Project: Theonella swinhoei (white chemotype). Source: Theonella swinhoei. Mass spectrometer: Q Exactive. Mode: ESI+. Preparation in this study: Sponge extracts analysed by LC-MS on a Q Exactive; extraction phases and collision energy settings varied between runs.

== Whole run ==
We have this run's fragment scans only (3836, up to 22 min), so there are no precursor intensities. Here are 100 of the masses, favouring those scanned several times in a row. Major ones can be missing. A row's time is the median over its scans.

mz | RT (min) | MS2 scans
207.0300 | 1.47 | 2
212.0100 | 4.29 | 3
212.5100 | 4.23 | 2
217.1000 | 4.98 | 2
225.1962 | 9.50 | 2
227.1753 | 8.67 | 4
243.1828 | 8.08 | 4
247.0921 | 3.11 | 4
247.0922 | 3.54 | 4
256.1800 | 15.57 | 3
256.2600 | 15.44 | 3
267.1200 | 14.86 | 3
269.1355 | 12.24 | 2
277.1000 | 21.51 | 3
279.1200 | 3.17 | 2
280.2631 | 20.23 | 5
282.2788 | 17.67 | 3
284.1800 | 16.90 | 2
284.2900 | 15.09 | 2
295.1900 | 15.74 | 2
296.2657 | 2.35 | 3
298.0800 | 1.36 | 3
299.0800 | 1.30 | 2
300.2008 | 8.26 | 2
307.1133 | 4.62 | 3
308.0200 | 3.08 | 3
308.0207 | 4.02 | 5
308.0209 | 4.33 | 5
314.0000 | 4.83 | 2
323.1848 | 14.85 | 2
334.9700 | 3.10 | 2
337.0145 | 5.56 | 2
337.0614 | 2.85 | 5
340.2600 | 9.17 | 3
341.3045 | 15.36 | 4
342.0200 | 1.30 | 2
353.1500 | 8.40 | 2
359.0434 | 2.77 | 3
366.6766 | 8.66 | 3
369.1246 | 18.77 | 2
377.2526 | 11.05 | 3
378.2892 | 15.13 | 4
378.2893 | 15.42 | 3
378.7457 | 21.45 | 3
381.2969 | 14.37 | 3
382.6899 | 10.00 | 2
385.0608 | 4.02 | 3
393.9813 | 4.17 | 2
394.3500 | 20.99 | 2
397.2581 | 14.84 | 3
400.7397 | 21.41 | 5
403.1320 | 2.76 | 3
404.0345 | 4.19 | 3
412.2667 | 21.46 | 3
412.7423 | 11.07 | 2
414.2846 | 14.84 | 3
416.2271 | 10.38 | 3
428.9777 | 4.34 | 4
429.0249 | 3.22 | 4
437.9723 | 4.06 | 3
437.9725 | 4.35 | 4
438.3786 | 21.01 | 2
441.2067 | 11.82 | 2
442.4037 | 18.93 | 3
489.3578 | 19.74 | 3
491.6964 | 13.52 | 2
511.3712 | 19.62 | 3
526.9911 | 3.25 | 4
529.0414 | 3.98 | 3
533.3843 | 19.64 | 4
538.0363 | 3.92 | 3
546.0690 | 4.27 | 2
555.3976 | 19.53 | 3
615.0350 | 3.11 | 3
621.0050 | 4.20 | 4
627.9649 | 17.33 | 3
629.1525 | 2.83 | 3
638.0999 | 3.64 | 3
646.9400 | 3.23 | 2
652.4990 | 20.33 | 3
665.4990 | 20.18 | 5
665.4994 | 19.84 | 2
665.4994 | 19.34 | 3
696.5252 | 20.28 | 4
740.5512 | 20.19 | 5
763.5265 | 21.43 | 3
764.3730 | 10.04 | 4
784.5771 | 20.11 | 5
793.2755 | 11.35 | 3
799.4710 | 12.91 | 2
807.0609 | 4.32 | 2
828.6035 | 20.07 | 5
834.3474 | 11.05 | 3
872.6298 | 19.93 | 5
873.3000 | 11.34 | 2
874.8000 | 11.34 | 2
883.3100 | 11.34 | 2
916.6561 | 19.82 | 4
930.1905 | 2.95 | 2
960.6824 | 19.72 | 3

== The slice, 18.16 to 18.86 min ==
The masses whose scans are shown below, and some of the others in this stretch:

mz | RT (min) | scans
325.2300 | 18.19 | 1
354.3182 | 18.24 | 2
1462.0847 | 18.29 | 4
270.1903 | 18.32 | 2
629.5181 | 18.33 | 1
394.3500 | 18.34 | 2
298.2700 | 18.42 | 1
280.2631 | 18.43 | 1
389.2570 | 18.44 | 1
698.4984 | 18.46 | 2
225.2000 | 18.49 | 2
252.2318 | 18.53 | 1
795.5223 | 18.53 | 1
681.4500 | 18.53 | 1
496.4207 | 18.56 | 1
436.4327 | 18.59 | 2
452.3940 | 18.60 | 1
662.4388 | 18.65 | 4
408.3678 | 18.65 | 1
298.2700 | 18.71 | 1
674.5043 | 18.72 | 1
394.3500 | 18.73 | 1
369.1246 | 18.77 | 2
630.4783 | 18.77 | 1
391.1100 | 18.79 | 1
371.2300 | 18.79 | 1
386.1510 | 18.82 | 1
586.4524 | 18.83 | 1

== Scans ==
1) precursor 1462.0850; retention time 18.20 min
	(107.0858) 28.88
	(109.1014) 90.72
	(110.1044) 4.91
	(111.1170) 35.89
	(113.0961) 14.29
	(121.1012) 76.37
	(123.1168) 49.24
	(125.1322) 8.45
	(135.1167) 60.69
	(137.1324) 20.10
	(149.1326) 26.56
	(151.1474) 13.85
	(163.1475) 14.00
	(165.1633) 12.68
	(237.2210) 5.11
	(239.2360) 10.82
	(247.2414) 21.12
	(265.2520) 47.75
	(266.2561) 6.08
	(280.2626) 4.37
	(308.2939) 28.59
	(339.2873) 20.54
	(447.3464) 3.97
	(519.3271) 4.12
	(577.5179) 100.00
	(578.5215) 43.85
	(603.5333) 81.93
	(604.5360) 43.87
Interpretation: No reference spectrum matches. Formula: undetermined. Fragments with one fitting formula: 149.1326 C11H17+, 123.1168 C9H15+, 121.1012 C9H13+, 113.0961 C7H13O+, 111.1170 C8H15+, 109.1014 C8H13+, 107.0858 C8H11+.

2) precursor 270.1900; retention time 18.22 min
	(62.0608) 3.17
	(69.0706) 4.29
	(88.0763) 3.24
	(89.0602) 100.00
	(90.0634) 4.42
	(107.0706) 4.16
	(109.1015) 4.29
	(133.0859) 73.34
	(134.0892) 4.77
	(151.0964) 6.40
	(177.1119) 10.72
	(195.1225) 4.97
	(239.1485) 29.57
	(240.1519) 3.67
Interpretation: [M+NH4]+ of C11H24O6; a weak lead is 2,5,8,11,14-Pentaoxahexadecan-16-ol, COCCOCCOCCOCCOCCO or something close to it.
Peak assignments: m/z 69.0706 C5H9+ | m/z 89.0602 C4H9O2+ | m/z 107.0706 C4H11O3+ | m/z 109.1015 C8H13+ | m/z 133.0859 C6H13O3+ | m/z 151.0964 C6H15O4+ | m/z 177.1119 C8H17O4+ | m/z 195.1225 C8H19O5+ (C3H9NO lost)
Possible structures for C11H24O6 [M+NH4]+ (probability): 2,5,8,11,14-Pentaoxahexadecan-16-ol, COCCOCCOCCOCCOCCO, p=41% | other, p=59%

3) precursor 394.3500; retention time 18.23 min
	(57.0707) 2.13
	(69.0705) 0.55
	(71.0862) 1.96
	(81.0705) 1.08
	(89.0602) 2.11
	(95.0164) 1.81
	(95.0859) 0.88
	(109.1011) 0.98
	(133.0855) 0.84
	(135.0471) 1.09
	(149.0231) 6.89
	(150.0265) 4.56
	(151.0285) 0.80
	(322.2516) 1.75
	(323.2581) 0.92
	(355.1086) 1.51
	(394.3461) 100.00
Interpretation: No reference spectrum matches. Formula: undetermined. Fragments with one fitting formula: 109.1011 C8H13+, 95.0859 C7H11+, 89.0602 C4H9O2+, 81.0705 C6H9+, 71.0862 C5H11+, 69.0705 C5H9+. Commonly read as 89.0602 (polyethylene glycol unit), though other structures fit.

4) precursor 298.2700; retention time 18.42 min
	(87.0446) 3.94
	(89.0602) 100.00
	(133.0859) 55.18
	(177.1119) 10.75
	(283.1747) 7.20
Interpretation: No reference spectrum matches. Formula: undetermined. Fragments with one fitting formula: 89.0602 C4H9O2+. Commonly read as 89.0602 (polyethylene glycol unit), though other structures fit.

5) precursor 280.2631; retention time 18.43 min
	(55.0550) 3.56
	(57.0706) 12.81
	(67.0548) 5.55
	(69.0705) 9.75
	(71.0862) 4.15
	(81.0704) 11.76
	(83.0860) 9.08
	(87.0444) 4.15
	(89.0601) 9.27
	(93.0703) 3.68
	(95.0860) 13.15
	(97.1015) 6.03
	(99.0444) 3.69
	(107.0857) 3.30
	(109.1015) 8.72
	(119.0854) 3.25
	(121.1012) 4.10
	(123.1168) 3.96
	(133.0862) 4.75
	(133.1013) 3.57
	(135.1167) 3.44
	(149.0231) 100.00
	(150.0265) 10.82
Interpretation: The ion is C18H34NO+. Some main peaks are unassigned, so the spectrum may be mixed.

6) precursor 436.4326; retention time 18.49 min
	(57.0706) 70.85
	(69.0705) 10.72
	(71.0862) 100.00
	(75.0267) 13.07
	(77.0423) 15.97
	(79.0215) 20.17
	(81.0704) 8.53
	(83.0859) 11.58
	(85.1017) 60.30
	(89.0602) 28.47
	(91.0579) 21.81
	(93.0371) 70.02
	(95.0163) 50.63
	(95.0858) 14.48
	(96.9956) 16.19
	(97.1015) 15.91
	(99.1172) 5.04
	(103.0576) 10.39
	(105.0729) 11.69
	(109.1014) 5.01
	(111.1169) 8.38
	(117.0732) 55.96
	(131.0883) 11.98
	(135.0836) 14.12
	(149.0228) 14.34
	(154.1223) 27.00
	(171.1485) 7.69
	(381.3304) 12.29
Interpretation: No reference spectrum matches. Formula: undetermined. Fragments with one fitting formula: 111.1169 C8H15+, 109.1014 C8H13+, 99.1172 C7H15+, 97.1015 C7H13+, 95.0858 C7H11+, 89.0602 C4H9O2+, 85.1017 C6H13+, 83.0859 C6H11+, 81.0704 C6H9+, 71.0862 C5H11+, 69.0705 C5H9+, 57.0706 C4H9+. Commonly read as 89.0602 (polyethylene glycol unit), though other structures fit.

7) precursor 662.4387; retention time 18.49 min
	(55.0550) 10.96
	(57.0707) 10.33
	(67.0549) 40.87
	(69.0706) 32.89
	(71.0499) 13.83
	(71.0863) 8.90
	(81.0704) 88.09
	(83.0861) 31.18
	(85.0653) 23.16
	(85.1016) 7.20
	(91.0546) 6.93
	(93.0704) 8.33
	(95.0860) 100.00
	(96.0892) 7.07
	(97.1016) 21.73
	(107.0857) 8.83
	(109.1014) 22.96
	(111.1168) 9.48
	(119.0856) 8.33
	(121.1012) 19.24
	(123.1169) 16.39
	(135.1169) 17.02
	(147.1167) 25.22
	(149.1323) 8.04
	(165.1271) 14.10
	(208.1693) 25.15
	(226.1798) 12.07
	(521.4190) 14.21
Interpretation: Best ion formula, uncertain: C34H65NO9P+.
Peak assignments: m/z 55.0550 C4H7+ | m/z 57.0707 C4H9+ | m/z 67.0549 C5H7+ | m/z 69.0706 C5H9+ | m/z 71.0499 C4H7O+ | m/z 71.0863 C5H11+ | m/z 81.0704 C6H9+ | m/z 83.0861 C6H11+ | m/z 85.0653 C5H9O+ | m/z 85.1016 C6H13+ | m/z 91.0546 C7H7+ | m/z 93.0704 C7H9+ | m/z 95.0860 C7H11+ | m/z 97.1016 C7H13+ | m/z 107.0857 C8H11+ | m/z 109.1014 C8H13+ | m/z 111.1168 C8H15+ | m/z 119.0856 C9H11+ | m/z 121.1012 C9H13+ | m/z 123.1169 C9H15+ | m/z 135.1169 C10H15+ | m/z 147.1167 C11H15+ | m/z 149.1323 C11H17+ | m/z 165.1271 C11H17O+

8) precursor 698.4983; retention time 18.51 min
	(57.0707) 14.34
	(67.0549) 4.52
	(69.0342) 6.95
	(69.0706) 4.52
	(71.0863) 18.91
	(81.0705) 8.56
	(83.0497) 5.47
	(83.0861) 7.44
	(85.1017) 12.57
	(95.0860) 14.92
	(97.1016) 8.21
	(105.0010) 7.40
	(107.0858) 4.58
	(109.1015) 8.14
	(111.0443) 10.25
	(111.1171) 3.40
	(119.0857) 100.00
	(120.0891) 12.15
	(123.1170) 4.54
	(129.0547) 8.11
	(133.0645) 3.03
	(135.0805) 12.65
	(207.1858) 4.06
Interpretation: Best ion formula, uncertain: C42H68NO7+.
Peak assignments: m/z 57.0707 C4H9+ | m/z 67.0549 C5H7+ | m/z 69.0342 C4H5O+ | m/z 69.0706 C5H9+ | m/z 71.0863 C5H11+ | m/z 81.0705 C6H9+ | m/z 83.0497 C5H7O+ | m/z 83.0861 C6H11+ | m/z 85.1017 C6H13+ | m/z 95.0860 C7H11+ | m/z 97.1016 C7H13+ | m/z 107.0858 C8H11+ | m/z 109.1015 C8H13+ | m/z 111.0443 C6H7O2+ | m/z 119.0857 C9H11+ | m/z 123.1170 C9H15+ | m/z 129.0547 C6H9O3+ | m/z 135.0805 C9H11O+
Possible structures for C42H64O7 [M+NH4]+ (probability): CCCCCCCCCCCCCCCCCC(=O)OCC(O)C1OC(c2ccc(C)c(C)c2)OC2COC(c3ccc(C)c(C)c3)OC21, p=14% | other, p=86%

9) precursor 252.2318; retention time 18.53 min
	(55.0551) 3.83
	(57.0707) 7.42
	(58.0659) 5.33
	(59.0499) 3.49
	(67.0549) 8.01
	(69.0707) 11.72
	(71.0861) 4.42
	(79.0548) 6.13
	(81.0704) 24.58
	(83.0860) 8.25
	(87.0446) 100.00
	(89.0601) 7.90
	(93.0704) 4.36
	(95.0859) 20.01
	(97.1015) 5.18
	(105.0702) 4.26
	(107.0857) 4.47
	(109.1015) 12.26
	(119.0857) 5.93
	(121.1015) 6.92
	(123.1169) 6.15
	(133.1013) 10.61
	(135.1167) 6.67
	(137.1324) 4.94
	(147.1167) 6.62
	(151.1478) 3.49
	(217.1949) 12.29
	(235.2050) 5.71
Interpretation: Best ion formula, uncertain: C16H30NO+. Some main peaks are unassigned, so the spectrum may be mixed.

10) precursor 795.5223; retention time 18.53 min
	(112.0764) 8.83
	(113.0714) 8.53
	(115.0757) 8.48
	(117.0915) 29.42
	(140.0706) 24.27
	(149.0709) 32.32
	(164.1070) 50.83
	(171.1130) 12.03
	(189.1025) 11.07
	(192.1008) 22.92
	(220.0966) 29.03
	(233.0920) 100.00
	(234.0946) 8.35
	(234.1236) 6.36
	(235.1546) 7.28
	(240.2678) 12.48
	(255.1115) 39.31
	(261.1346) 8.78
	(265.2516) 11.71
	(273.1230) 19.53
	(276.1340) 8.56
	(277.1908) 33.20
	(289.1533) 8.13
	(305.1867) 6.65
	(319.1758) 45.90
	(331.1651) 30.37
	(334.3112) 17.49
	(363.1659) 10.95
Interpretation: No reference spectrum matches. Formula: undetermined. Fragments with one fitting formula: 171.1130 C8H15N2O2+, 140.0706 C7H10NO2+, 117.0915 C6H13O2+, 115.0757 C6H11O2+, 113.0714 C5H9N2O+, 112.0764 C6H10NO+.

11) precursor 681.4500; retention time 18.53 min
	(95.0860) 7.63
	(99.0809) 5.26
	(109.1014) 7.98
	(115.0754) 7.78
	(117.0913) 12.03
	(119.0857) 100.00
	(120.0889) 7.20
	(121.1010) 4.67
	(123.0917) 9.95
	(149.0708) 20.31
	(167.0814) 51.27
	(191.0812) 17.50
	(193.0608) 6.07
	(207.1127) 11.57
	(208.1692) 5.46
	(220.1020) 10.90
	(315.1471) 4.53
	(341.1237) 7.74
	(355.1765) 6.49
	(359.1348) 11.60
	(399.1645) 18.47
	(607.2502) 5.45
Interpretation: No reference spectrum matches. Formula: undetermined. Fragments with one fitting formula: 123.0917 C7H11N2+, 119.0857 C9H11+, 117.0913 C6H13O2+, 115.0754 C6H11O2+, 109.1014 C8H13+, 99.0809 C6H11O+, 95.0860 C7H11+.

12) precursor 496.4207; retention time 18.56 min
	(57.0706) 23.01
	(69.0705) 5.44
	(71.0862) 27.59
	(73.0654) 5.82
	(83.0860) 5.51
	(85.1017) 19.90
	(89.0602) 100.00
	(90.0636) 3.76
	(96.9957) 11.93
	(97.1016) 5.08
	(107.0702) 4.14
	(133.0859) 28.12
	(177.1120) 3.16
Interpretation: [M+NH4]+ of C26H54O7; a weak lead is 3,6,9,12,15,18-Hexaoxadotriacontan-1-ol, CCCCCCCCCCCCCCOCCOCCOCCOCCOCCOCCO or something close to it.
Peak assignments: m/z 57.0706 C4H9+ | m/z 69.0705 C5H9+ | m/z 71.0862 C5H11+ | m/z 73.0654 C4H9O+ | m/z 83.0860 C6H11+ | m/z 85.1017 C6H13+ | m/z 97.1016 C7H13+ | m/z 107.0702 C4H11O3+

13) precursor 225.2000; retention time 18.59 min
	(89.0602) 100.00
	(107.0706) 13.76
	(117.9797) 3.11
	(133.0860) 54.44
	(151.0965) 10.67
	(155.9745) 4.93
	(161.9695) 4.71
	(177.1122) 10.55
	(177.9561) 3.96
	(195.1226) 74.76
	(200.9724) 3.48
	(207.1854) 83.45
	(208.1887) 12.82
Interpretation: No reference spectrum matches. Formula: undetermined.

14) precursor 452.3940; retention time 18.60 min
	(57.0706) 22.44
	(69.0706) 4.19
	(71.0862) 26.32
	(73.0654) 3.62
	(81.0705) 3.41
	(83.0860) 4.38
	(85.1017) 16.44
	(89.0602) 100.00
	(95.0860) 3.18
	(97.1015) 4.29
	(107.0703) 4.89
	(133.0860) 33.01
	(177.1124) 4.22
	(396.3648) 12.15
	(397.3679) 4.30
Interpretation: [M+NH4]+ of C24H50O6; a weak lead is CCCCCCCCCCCCCCOCCOCCOCCOCCOCCO or something close to it.
Peak assignments: m/z 57.0706 C4H9+ | m/z 69.0706 C5H9+ | m/z 71.0862 C5H11+ | m/z 83.0860 C6H11+ | m/z 85.1017 C6H13+ | m/z 97.1015 C7H13+ | m/z 107.0703 C4H11O3+

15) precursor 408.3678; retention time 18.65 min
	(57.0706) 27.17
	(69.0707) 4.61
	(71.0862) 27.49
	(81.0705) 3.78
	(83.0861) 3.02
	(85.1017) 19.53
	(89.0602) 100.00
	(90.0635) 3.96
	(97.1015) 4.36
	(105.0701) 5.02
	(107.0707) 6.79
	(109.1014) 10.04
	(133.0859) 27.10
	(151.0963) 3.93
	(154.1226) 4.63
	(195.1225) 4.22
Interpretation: [M+NH4]+ of C22H46O5; a weak lead is 2-[2-[2-(2-tetradecoxyethoxy)ethoxy]ethoxy]ethanol, CCCCCCCCCCCCCCOCCOCCOCCOCCO or something close to it.
Peak assignments: m/z 57.0706 C4H9+ | m/z 69.0707 C5H9+ | m/z 71.0862 C5H11+ | m/z 85.1017 C6H13+ | m/z 97.1015 C7H13+ | m/z 105.0701 C8H9+ | m/z 107.0707 C4H11O3+ | m/z 109.1014 C8H13+ | m/z 154.1226 C9H16NO+ | m/z 195.1225 C8H19O5+

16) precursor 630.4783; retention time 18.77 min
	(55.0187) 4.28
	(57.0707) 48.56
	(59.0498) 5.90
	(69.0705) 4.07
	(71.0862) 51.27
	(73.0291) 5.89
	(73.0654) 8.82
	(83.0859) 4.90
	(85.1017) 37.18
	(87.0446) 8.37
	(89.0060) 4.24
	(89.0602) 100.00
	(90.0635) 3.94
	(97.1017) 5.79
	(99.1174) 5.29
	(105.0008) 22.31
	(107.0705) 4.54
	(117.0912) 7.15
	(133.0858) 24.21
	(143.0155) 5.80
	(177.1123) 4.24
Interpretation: [M+NH4]+ of C31H64O11; a weak lead is CCCCCCCCCCCOCCOCCOCCOCCOCCOCCOCCOCCOCCOCCO or something close to it.
Peak assignments: m/z 55.0187 C3H3O+ | m/z 57.0707 C4H9+ | m/z 59.0498 C3H7O+ | m/z 69.0705 C5H9+ | m/z 71.0862 C5H11+ | m/z 73.0291 C3H5O2+ | m/z 73.0654 C4H9O+ | m/z 83.0859 C6H11+ | m/z 85.1017 C6H13+ | m/z 87.0446 C4H7O2+ | m/z 89.0602 C4H9O2+ | m/z 97.1017 C7H13+ | m/z 99.1174 C7H15+ | m/z 107.0705 C4H11O3+ | m/z 117.0912 C6H13O2+ | m/z 133.0858 C6H13O3+ | m/z 177.1123 C8H17O4+

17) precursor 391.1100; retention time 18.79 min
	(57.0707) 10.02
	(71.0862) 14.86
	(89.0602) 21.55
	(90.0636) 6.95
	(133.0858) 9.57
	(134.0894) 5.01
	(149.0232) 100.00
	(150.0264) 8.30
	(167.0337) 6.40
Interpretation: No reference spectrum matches. Formula: undetermined. Fragments with one fitting formula: 89.0602 C4H9O2+, 71.0862 C5H11+. Commonly read as 89.0602 (polyethylene glycol unit), though other structures fit.

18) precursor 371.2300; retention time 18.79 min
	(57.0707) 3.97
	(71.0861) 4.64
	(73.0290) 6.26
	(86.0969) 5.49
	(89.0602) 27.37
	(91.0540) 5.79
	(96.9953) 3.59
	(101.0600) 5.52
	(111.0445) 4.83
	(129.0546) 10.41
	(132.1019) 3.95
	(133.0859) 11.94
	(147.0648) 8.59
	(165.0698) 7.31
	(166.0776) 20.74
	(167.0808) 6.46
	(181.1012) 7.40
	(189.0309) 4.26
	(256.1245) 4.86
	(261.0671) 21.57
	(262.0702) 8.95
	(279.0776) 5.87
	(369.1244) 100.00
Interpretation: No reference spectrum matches. Formula: undetermined. Fragments with one fitting formula: 129.0546 C6H9O3+, 101.0600 C5H9O2+, 91.0540 C7H7+, 89.0602 C4H9O2+, 86.0969 C5H12N+, 73.0290 C3H5O2+. Commonly read as 89.0602 (polyethylene glycol unit), though other structures fit.

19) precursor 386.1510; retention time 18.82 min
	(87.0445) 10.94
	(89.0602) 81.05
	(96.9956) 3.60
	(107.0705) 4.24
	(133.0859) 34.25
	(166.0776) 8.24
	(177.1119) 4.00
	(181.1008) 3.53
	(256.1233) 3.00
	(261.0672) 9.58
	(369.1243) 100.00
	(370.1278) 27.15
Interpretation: The ion is C21H25NO4P+. Another ion of the same compound would help confirm this.

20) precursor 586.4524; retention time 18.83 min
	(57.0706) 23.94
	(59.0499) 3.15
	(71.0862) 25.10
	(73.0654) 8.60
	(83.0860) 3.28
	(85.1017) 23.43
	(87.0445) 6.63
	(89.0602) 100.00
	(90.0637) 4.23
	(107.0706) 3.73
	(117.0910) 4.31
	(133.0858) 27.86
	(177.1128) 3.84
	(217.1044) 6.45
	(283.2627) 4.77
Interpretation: [M+NH4]+ of C29H60O10; a weak lead is CCCCCCCCCCCOCCOCCOCCOCCOCCOCCOCCOCCOCCO or something close to it.
Peak assignments: m/z 57.0706 C4H9+ | m/z 71.0862 C5H11+ | m/z 73.0654 C4H9O+ | m/z 85.1017 C6H13+ | m/z 87.0445 C4H7O2+ | m/z 89.0602 C4H9O2+ | m/z 117.0910 C6H13O2+ | m/z 133.0858 C6H13O3+

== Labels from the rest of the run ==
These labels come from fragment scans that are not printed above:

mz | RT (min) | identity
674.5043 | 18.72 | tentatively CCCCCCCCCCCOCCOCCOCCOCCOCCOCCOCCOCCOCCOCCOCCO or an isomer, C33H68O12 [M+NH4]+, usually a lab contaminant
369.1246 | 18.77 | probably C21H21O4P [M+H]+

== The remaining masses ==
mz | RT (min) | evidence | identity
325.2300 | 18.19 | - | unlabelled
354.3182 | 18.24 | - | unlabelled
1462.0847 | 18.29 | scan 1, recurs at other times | unlabelled (perhaps background, or a peak's tail)
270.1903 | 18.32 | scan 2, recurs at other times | tentatively 2,5,8,11,14-Pentaoxahexadecan-16-ol or an isomer, C11H24O6 [M+NH4]+, usually a lab contaminant (perhaps background, or a peak's tail)
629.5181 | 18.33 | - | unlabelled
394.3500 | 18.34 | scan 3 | unlabelled
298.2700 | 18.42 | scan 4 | unlabelled
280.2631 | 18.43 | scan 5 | probably C18H34NO+ (the spectrum may be mixed)
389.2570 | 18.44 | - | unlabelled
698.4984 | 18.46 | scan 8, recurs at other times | tentatively C42H68NO7+ (perhaps background, or a peak's tail)
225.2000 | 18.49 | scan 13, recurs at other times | unlabelled (perhaps background, or a peak's tail)
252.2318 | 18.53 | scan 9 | tentatively C16H30NO+ (the spectrum may be mixed)
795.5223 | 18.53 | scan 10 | unlabelled
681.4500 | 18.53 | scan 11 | unlabelled
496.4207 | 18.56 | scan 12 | tentatively 3,6,9,12,15,18-Hexaoxadotriacontan-1-ol or an isomer, C26H54O7 [M+NH4]+, usually a lab contaminant
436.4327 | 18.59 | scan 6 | unlabelled
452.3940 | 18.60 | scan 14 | tentatively CCCCCCCCCCCCCCOCCOCCOCCOCCOCCO or an isomer, C24H50O6 [M+NH4]+, usually a lab contaminant
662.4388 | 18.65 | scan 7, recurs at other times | tentatively C34H65NO9P+ (perhaps background, or a peak's tail)
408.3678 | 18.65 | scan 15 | tentatively 2-[2-[2-(2-tetradecoxyethoxy)ethoxy]ethoxy]ethanol or an isomer, C22H46O5 [M+NH4]+, usually a lab contaminant
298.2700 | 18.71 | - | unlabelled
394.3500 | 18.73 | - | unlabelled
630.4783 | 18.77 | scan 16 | tentatively CCCCCCCCCCCOCCOCCOCCOCCOCCOCCOCCOCCOCCOCCO or an isomer, C31H64O11 [M+NH4]+, usually a lab contaminant
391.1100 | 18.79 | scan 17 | unlabelled
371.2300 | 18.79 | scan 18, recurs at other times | unlabelled (perhaps background, or a peak's tail)
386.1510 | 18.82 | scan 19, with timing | probably [M+NH4]+ of the molecule that gives 369.1246 (C21H21O4P)
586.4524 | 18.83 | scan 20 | tentatively CCCCCCCCCCCOCCOCCOCCOCCOCCOCCOCCOCCOCCO or an isomer, C29H60O10 [M+NH4]+, usually a lab contaminant

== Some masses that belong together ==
- At 18.77 min, 2 masses probably come from one molecule, C21H21O4P: 369.1246 [M+H]+ and 386.1510 [M+NH4]+.